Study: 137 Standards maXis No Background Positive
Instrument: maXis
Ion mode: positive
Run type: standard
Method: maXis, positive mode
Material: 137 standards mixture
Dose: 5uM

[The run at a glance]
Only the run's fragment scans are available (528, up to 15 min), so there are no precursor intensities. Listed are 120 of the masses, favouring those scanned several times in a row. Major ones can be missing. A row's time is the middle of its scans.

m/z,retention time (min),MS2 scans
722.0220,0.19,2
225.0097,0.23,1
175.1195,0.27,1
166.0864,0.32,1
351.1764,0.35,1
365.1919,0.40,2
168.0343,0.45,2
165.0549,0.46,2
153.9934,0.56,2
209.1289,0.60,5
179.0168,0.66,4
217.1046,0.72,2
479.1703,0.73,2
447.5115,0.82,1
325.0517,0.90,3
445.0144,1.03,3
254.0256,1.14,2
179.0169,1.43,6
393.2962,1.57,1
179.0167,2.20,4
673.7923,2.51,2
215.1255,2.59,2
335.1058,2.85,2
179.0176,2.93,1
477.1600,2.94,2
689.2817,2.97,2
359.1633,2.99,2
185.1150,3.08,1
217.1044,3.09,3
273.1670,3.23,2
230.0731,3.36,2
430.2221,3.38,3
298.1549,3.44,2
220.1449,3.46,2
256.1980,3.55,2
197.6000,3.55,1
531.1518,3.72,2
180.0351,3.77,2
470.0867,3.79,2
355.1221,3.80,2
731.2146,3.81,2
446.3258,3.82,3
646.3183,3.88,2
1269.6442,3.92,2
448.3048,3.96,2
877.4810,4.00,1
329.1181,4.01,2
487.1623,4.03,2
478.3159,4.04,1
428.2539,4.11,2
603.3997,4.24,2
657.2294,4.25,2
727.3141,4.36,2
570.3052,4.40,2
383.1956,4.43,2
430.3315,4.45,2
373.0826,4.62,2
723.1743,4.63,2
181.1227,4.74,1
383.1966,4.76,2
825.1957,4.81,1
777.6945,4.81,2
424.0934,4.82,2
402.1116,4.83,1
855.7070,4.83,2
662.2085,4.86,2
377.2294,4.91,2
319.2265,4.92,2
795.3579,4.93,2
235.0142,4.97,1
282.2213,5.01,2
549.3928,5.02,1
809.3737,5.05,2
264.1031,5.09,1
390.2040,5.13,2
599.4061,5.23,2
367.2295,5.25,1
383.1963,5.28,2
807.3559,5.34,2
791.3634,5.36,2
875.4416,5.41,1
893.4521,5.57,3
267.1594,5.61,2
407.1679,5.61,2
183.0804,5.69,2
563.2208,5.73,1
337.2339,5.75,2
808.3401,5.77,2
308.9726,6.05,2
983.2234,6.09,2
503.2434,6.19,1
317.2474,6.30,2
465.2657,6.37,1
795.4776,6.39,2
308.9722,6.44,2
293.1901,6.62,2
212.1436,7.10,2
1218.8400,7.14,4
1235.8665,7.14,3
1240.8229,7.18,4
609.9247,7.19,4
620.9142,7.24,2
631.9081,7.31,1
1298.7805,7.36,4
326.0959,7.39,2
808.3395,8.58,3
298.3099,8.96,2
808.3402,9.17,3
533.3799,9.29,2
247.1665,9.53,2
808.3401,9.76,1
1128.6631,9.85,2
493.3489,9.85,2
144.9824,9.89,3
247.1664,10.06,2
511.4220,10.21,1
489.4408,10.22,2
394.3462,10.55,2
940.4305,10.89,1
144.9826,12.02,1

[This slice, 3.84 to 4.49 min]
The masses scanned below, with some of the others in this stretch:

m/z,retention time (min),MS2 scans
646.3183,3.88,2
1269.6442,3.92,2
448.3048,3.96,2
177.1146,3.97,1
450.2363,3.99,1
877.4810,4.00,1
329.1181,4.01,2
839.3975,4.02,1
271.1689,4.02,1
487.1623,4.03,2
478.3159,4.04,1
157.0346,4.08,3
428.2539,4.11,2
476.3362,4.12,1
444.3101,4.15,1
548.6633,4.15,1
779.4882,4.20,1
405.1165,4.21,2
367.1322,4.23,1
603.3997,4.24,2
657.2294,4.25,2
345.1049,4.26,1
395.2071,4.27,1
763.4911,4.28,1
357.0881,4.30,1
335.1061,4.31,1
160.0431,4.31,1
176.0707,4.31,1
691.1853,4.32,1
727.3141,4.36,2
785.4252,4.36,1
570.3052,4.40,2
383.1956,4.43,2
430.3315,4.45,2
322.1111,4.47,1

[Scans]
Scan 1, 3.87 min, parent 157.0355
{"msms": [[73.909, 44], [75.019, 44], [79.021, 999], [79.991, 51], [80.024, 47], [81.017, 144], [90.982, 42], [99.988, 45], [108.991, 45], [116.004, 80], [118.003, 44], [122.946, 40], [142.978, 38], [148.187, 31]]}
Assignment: Tentative composition C4H13O2S2+. This spectrum alone may not be enough to confirm it. Estimated probability 0.77.
Peak formulas, by exact mass: 79.021 C2H7OS+ (loss of C2H6OS)

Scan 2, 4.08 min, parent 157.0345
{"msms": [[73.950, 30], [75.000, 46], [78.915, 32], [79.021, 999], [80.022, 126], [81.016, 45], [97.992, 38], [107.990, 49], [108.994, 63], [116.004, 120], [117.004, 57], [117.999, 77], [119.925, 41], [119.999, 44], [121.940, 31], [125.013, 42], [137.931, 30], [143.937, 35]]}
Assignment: Tentative composition C4H13O2S2+. This spectrum alone may not be enough to confirm it. Estimated probability 0.83.
Peak formulas, by exact mass: 79.021 C2H7OS+ (loss of C2H6OS)

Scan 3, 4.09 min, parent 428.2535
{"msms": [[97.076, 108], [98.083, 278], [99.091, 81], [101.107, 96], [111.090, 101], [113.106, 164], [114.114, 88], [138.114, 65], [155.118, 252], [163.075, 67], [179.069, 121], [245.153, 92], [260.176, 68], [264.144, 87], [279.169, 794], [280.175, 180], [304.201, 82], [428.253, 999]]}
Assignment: C24H33N3O4, seen as [M+H]+. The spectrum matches Ranolazine, COc1ccccc1OCC(O)CN1CCN(CC(=O)Nc2c(C)cccc2C)CC1 (MSI level 2). (Phenol ethers).
Peak formulas, by exact mass: 97.076 C5H9N2+; 99.091 C5H11N2+; 101.107 C5H13N2+; 155.118 C8H15N2O+; 163.075 C10H11O2+; 179.069 C8H9N3O2+•; 245.153 C16H21O2+ (loss of C8H13N3O2); 260.176 C15H22N3O+ (loss of C9H12O3); 279.169 C15H23N2O3+ (loss of C9H11NO); 304.201 C17H26N3O2+ (loss of C7H8O2); 428.253 C24H34N3O4+ precursor

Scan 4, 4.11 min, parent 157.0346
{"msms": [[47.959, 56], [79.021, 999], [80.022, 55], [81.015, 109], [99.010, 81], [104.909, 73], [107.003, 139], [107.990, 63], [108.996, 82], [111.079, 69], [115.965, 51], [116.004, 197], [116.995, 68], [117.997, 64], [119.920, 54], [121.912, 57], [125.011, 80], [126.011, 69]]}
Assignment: Tentative composition C4H13O2S2+. This spectrum alone may not be enough to confirm it. Estimated probability 0.82.
Peak formulas, by exact mass: 79.021 C2H7OS+ (loss of C2H6OS)

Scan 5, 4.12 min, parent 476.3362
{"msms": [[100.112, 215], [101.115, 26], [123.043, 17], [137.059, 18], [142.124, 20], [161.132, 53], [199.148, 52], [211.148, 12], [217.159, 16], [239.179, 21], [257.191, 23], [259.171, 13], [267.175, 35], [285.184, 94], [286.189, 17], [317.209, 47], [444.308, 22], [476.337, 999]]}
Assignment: Tentative composition C28H46NO5+. A better scan would help confirm this. Estimated probability 0.68.
Peak formulas, by exact mass: 100.112 C6H14N+; 137.059 C8H9O2+; 161.132 C12H17+; 199.148 C15H19+; 211.148 C16H19+; 217.159 C15H21O+; 239.179 C18H23+; 285.184 C19H25O2+ (loss of C9H21NO3); 317.209 C20H29O3+ (loss of C8H17NO2); 444.308 C27H42NO4+ (loss of CH4O); 476.337 C28H46NO5+ precursor

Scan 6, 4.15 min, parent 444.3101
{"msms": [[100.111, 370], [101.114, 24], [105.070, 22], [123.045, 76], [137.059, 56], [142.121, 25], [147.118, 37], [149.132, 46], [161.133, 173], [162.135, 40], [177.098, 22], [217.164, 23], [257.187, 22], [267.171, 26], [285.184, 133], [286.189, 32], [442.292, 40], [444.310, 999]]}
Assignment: Tentative composition C27H42NO4+. Estimated probability 0.76.
Peak formulas, by exact mass: 100.111 C6H14N+; 105.070 C8H9+; 137.059 C8H9O2+; 149.132 C11H17+; 161.133 C12H17+; 285.184 C19H25O2+ (loss of C8H17NO2); 444.310 C27H42NO4+ precursor

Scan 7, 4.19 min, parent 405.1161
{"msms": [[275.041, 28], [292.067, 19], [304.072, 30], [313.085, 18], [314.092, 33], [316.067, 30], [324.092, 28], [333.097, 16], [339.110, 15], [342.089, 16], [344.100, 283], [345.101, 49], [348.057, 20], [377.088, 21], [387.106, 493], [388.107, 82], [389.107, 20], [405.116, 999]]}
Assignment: Level 3: C19H15F3N4O3 | [M+H]+ | Tosufloxacin or isomer | NC1CCN(c2nc3c(cc2F)c(=O)c(C(=O)O)cn3-c2ccc(F)cc2F)C1. Class: Diazanaphthalenes.
Peak formulas, by exact mass: 292.067 C17H8F2N3+; 314.092 C16H13FN3O3+ (loss of C3H3F2N); 324.092 C18H12F2N3O+ (loss of CH4FNO2); 344.100 C18H13F3N3O+ (loss of CH3NO2); 348.057 C16H9F3N3O3+ (loss of C3H7N); 387.106 C19H14F3N4O2+ (loss of H2O)

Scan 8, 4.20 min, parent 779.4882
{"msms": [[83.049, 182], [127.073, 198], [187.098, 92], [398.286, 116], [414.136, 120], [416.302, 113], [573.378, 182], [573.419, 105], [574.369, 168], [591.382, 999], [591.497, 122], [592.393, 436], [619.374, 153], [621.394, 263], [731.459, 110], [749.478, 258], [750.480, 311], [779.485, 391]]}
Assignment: Mass differences fit CH2O to 749.478. Low-mass fragments fit 83.049 C5H7O+. Formula: undetermined. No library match.

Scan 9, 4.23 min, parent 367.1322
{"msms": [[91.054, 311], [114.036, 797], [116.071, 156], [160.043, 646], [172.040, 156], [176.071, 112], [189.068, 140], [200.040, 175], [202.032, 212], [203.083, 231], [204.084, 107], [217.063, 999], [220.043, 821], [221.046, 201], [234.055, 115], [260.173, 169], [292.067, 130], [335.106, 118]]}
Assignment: Likely formula C17H22N2O5S ([M+H]+, ion C17H23N2O5S+). Estimated probability 0.77.
Candidates for C17H22N2O5S [M+H]+, with the chance of each: COC(=O)C(NC(=O)Cc1ccccc1)C1NC(C(=O)O)C(C)(C)S1: 47%; not listed: 53%
Peak formulas, by exact mass: 91.054 C7H7+; 114.036 C5H8NS+; 116.071 C5H10NO2+; 160.043 C6H10NO2S+; 172.040 C10H6NO2+ (loss of C7H17NO3S); 189.068 C7H13N2O2S+ (loss of C10H10O3); 200.040 C11H8N2S+•; 202.032 C11H8NOS+ (loss of C6H15NO4); 335.106 C16H19N2O4S+ (loss of CH4O)

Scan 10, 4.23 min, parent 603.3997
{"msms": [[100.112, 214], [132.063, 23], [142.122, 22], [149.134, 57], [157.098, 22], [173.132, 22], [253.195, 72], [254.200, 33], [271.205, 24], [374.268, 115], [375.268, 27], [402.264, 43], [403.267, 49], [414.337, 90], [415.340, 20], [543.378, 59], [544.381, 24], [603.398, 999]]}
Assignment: Mass differences fit C2H4O2 to 543.378. Low-mass fragments fit 173.132 C13H17+, 100.112 C6H14N+. Formula: undetermined. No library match.

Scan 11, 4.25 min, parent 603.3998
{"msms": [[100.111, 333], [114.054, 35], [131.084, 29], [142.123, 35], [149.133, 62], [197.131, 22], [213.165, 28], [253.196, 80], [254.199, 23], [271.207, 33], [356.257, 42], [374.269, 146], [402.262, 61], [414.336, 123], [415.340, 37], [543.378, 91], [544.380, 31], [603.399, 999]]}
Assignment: Mass differences fit C2H4O2 to 543.378. Low-mass fragments fit 142.123 C8H16NO+, 114.054 C5H8NO2+, 100.111 C6H14N+. Formula: undetermined. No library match.

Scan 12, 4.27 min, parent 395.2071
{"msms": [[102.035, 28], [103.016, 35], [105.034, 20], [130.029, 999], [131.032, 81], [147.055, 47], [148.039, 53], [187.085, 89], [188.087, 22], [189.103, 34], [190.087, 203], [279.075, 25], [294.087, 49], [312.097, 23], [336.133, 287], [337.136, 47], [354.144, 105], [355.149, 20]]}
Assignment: Mass differences fit C3H9N to 336.133. Formula candidates: C22H27N4O3+, score 0.41. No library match.

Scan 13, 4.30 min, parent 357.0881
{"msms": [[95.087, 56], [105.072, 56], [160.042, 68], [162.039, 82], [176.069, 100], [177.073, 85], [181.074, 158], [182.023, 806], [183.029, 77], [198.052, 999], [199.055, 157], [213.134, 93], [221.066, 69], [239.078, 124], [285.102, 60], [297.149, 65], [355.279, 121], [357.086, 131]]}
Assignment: Tentatively Penicillin G, CC1(C)SC2C(NC(=O)Cc3ccccc3)C(=O)N2C1C(=O)O or a related isomer (C16H18N2O4S, [M+Na]+). Estimated probability 0.56.
Peak formulas, by exact mass: 160.042 C6H10NO2S+ (loss of C10H8NNaO2); 177.073 C11H13S+ (loss of C5H5N2NaO4); 181.074 C10H10N2Na+ (loss of C6H8O4S); 198.052 C10H9NNaO2+ (loss of C6H9NO2S); 239.078 C12H12N2NaO2+ (loss of C4H6O2S); 285.102 C14H18N2NaOS+ (loss of C2O3); 357.086 C16H18N2NaO4S+ precursor

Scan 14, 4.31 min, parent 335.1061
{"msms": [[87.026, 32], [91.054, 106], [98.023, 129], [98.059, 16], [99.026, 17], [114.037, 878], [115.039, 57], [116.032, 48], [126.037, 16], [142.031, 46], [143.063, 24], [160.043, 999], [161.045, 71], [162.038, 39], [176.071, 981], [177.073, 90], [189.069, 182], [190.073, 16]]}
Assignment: Comes out with scan 13, and the two masses fit one molecule, C16H18N2O4S, as [M+Na]+ there and [M+H]+ here. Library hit: Penicillin G; C16H18N2O4S; [M+H]+; C(=O)(Cc1ccccc1)NC1C(=O)N2C1SC(C)(C)C2C(=O)O. Class: Carboxylic acids and derivatives.
Peak formulas, by exact mass: 87.026 C4H7S+; 91.054 C7H7+ benzyl/tropylium; 98.023 C4H4NO2+; 114.037 C5H8NS+; 126.037 C6H8NS+; 142.031 C6H8NOS+ (loss of C10H11NO3); 143.063 C6H11N2S+ (loss of C10H8O4); 160.043 C6H10NO2S+ (loss of C10H9NO2); 176.071 C10H10NO2+ (loss of C6H9NO2S)

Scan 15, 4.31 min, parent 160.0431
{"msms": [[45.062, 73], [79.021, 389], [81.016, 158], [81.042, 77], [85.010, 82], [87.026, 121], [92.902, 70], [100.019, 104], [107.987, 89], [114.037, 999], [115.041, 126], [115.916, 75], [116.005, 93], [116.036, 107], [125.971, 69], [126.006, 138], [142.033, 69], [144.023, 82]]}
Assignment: Tentative composition C6H10NO2S+. Estimated probability 0.55.
Peak formulas, by exact mass: 79.021 C2H7OS+ (loss of C4H3NO); 85.010 C4H5S+ (loss of C2H5NO2); 87.026 C4H7S+ (loss of C2H3NO2); 114.037 C5H8NS+ (loss of CH2O2)

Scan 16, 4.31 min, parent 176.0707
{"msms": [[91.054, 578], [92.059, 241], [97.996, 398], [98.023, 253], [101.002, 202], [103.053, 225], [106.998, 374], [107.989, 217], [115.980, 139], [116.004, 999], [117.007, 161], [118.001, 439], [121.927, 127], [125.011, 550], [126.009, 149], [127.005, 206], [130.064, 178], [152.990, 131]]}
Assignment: Tentative composition C10H10NO2+. May be an in-source fragment. Much of the strong signal is not assigned to this ion.

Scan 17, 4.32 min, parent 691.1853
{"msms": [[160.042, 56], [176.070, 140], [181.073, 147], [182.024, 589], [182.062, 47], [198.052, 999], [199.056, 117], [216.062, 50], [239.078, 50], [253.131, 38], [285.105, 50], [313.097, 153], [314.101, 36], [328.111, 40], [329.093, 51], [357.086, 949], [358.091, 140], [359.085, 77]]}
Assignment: Elutes with scan 14, and together they fit one molecule, C16H18N2O4S, as [M+H]+ there and [2M+Na]+ here. The ion is then C32H36N4NaO8S2+.
Peak formulas, by exact mass: 160.042 C6H10NO2S+; 176.070 C10H10NO2+; 181.073 C10H10N2Na+; 182.024 C6H9NNaO2S+; 198.052 C10H9NNaO2+; 239.078 C12H12N2NaO2+

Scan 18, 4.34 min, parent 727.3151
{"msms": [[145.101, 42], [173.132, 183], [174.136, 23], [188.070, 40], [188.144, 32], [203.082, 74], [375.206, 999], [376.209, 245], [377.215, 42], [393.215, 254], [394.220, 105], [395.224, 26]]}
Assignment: Low-mass fragments fit 173.132 C13H17+. Formula candidates: C30H51N2O18+, score 0.17. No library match.

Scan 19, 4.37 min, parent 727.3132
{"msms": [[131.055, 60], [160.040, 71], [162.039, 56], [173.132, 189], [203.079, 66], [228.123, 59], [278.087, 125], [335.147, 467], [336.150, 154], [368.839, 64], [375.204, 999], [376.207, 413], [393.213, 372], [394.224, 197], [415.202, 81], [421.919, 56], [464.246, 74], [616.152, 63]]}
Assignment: Formula candidates: C30H51N2O18+, score 0.51. Assuming C30H51N2O18+: peaks explained: 464.246 C21H38NO10+, 375.204 C24H27N2O2+, 335.147 C18H23O6+, 278.087 C10H16NO8+, 228.123 C11H18NO4+, 173.132 C13H17+, 162.039 C5H8NO5+, 160.040 C9H6NO2+. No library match.

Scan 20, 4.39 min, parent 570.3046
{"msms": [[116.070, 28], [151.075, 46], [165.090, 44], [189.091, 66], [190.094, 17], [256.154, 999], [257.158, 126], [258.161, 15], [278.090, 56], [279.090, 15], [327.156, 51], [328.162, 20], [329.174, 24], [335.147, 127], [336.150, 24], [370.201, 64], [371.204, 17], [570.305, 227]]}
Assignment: Ion formula C32H44NO8+; adduct and structure open. Estimated probability 0.93. Likely class: Isoquinolines and derivatives.
Peak formulas, by exact mass: 151.075 C9H11O2+; 165.090 C10H13O2+; 189.091 C12H13O2+; 256.154 C13H22NO4+; 327.156 C20H23O4+; 335.147 C18H23O6+; 370.201 C22H28NO4+; 570.305 C32H44NO8+ precursor

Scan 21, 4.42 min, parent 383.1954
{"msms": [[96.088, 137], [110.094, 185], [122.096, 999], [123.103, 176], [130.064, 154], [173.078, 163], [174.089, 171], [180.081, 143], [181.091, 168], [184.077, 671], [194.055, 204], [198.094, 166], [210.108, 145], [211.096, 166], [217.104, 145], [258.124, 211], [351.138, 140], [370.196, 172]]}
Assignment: Low-mass fragments fit 122.096 C8H12N+. Formula: undetermined. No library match.

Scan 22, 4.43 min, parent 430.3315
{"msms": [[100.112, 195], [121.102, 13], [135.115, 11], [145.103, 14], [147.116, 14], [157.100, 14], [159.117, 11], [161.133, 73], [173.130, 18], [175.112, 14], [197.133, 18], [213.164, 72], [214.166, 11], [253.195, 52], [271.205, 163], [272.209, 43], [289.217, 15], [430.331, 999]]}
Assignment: Likely formula C27H43NO3 ([M+H]+, ion C27H44NO3+). Estimated probability 0.88. Likely class: Steroids and steroid derivatives.
Peak formulas, by exact mass: 100.112 C6H14N+; 147.116 C11H15+; 157.100 C12H13+; 159.117 C12H15+; 161.133 C12H17+; 175.112 C12H15O+; 213.164 C16H21+; 253.195 C19H25+ (loss of C8H19NO3); 271.205 C19H27O+ (loss of C8H17NO2); 289.217 C19H29O2+ (loss of C8H15NO); 430.331 C27H44NO3+ precursor

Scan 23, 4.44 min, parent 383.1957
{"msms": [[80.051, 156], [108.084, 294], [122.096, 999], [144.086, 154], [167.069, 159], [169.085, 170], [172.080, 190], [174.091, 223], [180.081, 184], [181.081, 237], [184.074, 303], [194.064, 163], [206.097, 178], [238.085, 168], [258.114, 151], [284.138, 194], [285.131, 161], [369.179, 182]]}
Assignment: Low-mass fragments fit 122.096 C8H12N+. Formula: undetermined. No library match.

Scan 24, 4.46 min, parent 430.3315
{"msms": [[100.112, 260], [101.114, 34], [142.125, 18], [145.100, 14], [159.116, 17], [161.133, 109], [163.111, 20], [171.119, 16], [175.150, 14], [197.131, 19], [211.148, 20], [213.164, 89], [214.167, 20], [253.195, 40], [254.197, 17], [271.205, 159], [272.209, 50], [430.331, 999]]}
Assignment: Likely formula C27H43NO3 ([M+H]+, ion C27H44NO3+). Estimated probability 0.87. Likely class: Steroids and steroid derivatives.
Peak formulas, by exact mass: 100.112 C6H14N+; 145.100 C11H13+; 159.116 C12H15+; 161.133 C12H17+; 163.111 C11H15O+; 197.131 C15H17+; 211.148 C16H19+; 213.164 C16H21+; 253.195 C19H25+ (loss of C8H19NO3); 271.205 C19H27O+ (loss of C8H17NO2); 430.331 C27H44NO3+ precursor

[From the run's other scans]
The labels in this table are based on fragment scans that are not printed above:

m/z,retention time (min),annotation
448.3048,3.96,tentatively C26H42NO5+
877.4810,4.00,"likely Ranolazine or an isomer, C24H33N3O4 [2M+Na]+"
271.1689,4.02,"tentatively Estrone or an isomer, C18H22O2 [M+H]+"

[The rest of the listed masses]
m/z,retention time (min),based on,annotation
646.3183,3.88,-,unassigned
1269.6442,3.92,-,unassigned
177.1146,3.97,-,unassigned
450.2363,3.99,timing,probably [M+Na]+ of the molecule that gives 877.4810 (likely Ranolazine or an isomer)
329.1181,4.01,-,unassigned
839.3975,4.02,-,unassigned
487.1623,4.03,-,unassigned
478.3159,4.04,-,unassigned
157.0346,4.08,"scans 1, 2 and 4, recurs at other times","tentatively C4H13O2S2+ (perhaps background, or a peak's tail)"
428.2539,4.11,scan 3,"putatively Ranolazine, C24H33N3O4 [M+H]+"
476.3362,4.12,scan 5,tentatively C28H46NO5+
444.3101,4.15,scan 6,tentatively C27H42NO4+
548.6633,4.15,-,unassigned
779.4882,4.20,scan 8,unassigned
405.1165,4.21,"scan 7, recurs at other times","tentatively Tosufloxacin or an isomer, C19H15F3N4O3 [M+H]+ (perhaps background, or a peak's tail)"
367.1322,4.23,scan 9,probably C17H22N2O5S [M+H]+
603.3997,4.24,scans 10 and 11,unassigned
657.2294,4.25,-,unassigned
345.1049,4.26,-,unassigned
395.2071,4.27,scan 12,unassigned
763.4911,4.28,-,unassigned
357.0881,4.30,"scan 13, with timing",probably [M+Na]+ of the molecule that gives 335.1061 (putatively Penicillin G)
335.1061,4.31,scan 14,"putatively Penicillin G, C16H18N2O4S [M+H]+"
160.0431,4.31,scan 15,tentatively C6H10NO2S+
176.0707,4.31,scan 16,tentatively C10H10NO2+ (the spectrum may be mixed)
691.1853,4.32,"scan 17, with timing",probably [2M+Na]+ of the molecule that gives 335.1061 (putatively Penicillin G)
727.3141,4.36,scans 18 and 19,unassigned
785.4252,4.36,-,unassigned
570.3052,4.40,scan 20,C32H44NO8+
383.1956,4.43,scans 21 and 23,unassigned
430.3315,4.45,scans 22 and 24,probably C27H43NO3 [M+H]+
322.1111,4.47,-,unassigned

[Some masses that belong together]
- At 4.00 min, 2 masses probably come from one molecule, likely Ranolazine or an isomer (C24H33N3O4): 877.4810 [2M+Na]+ and 450.2363 [M+Na]+.
- At 4.31 min, 3 masses probably come from one molecule, putatively Penicillin G (C16H18N2O4S): 335.1061 [M+H]+, 357.0881 [M+Na]+ and 691.1853 [2M+Na]+.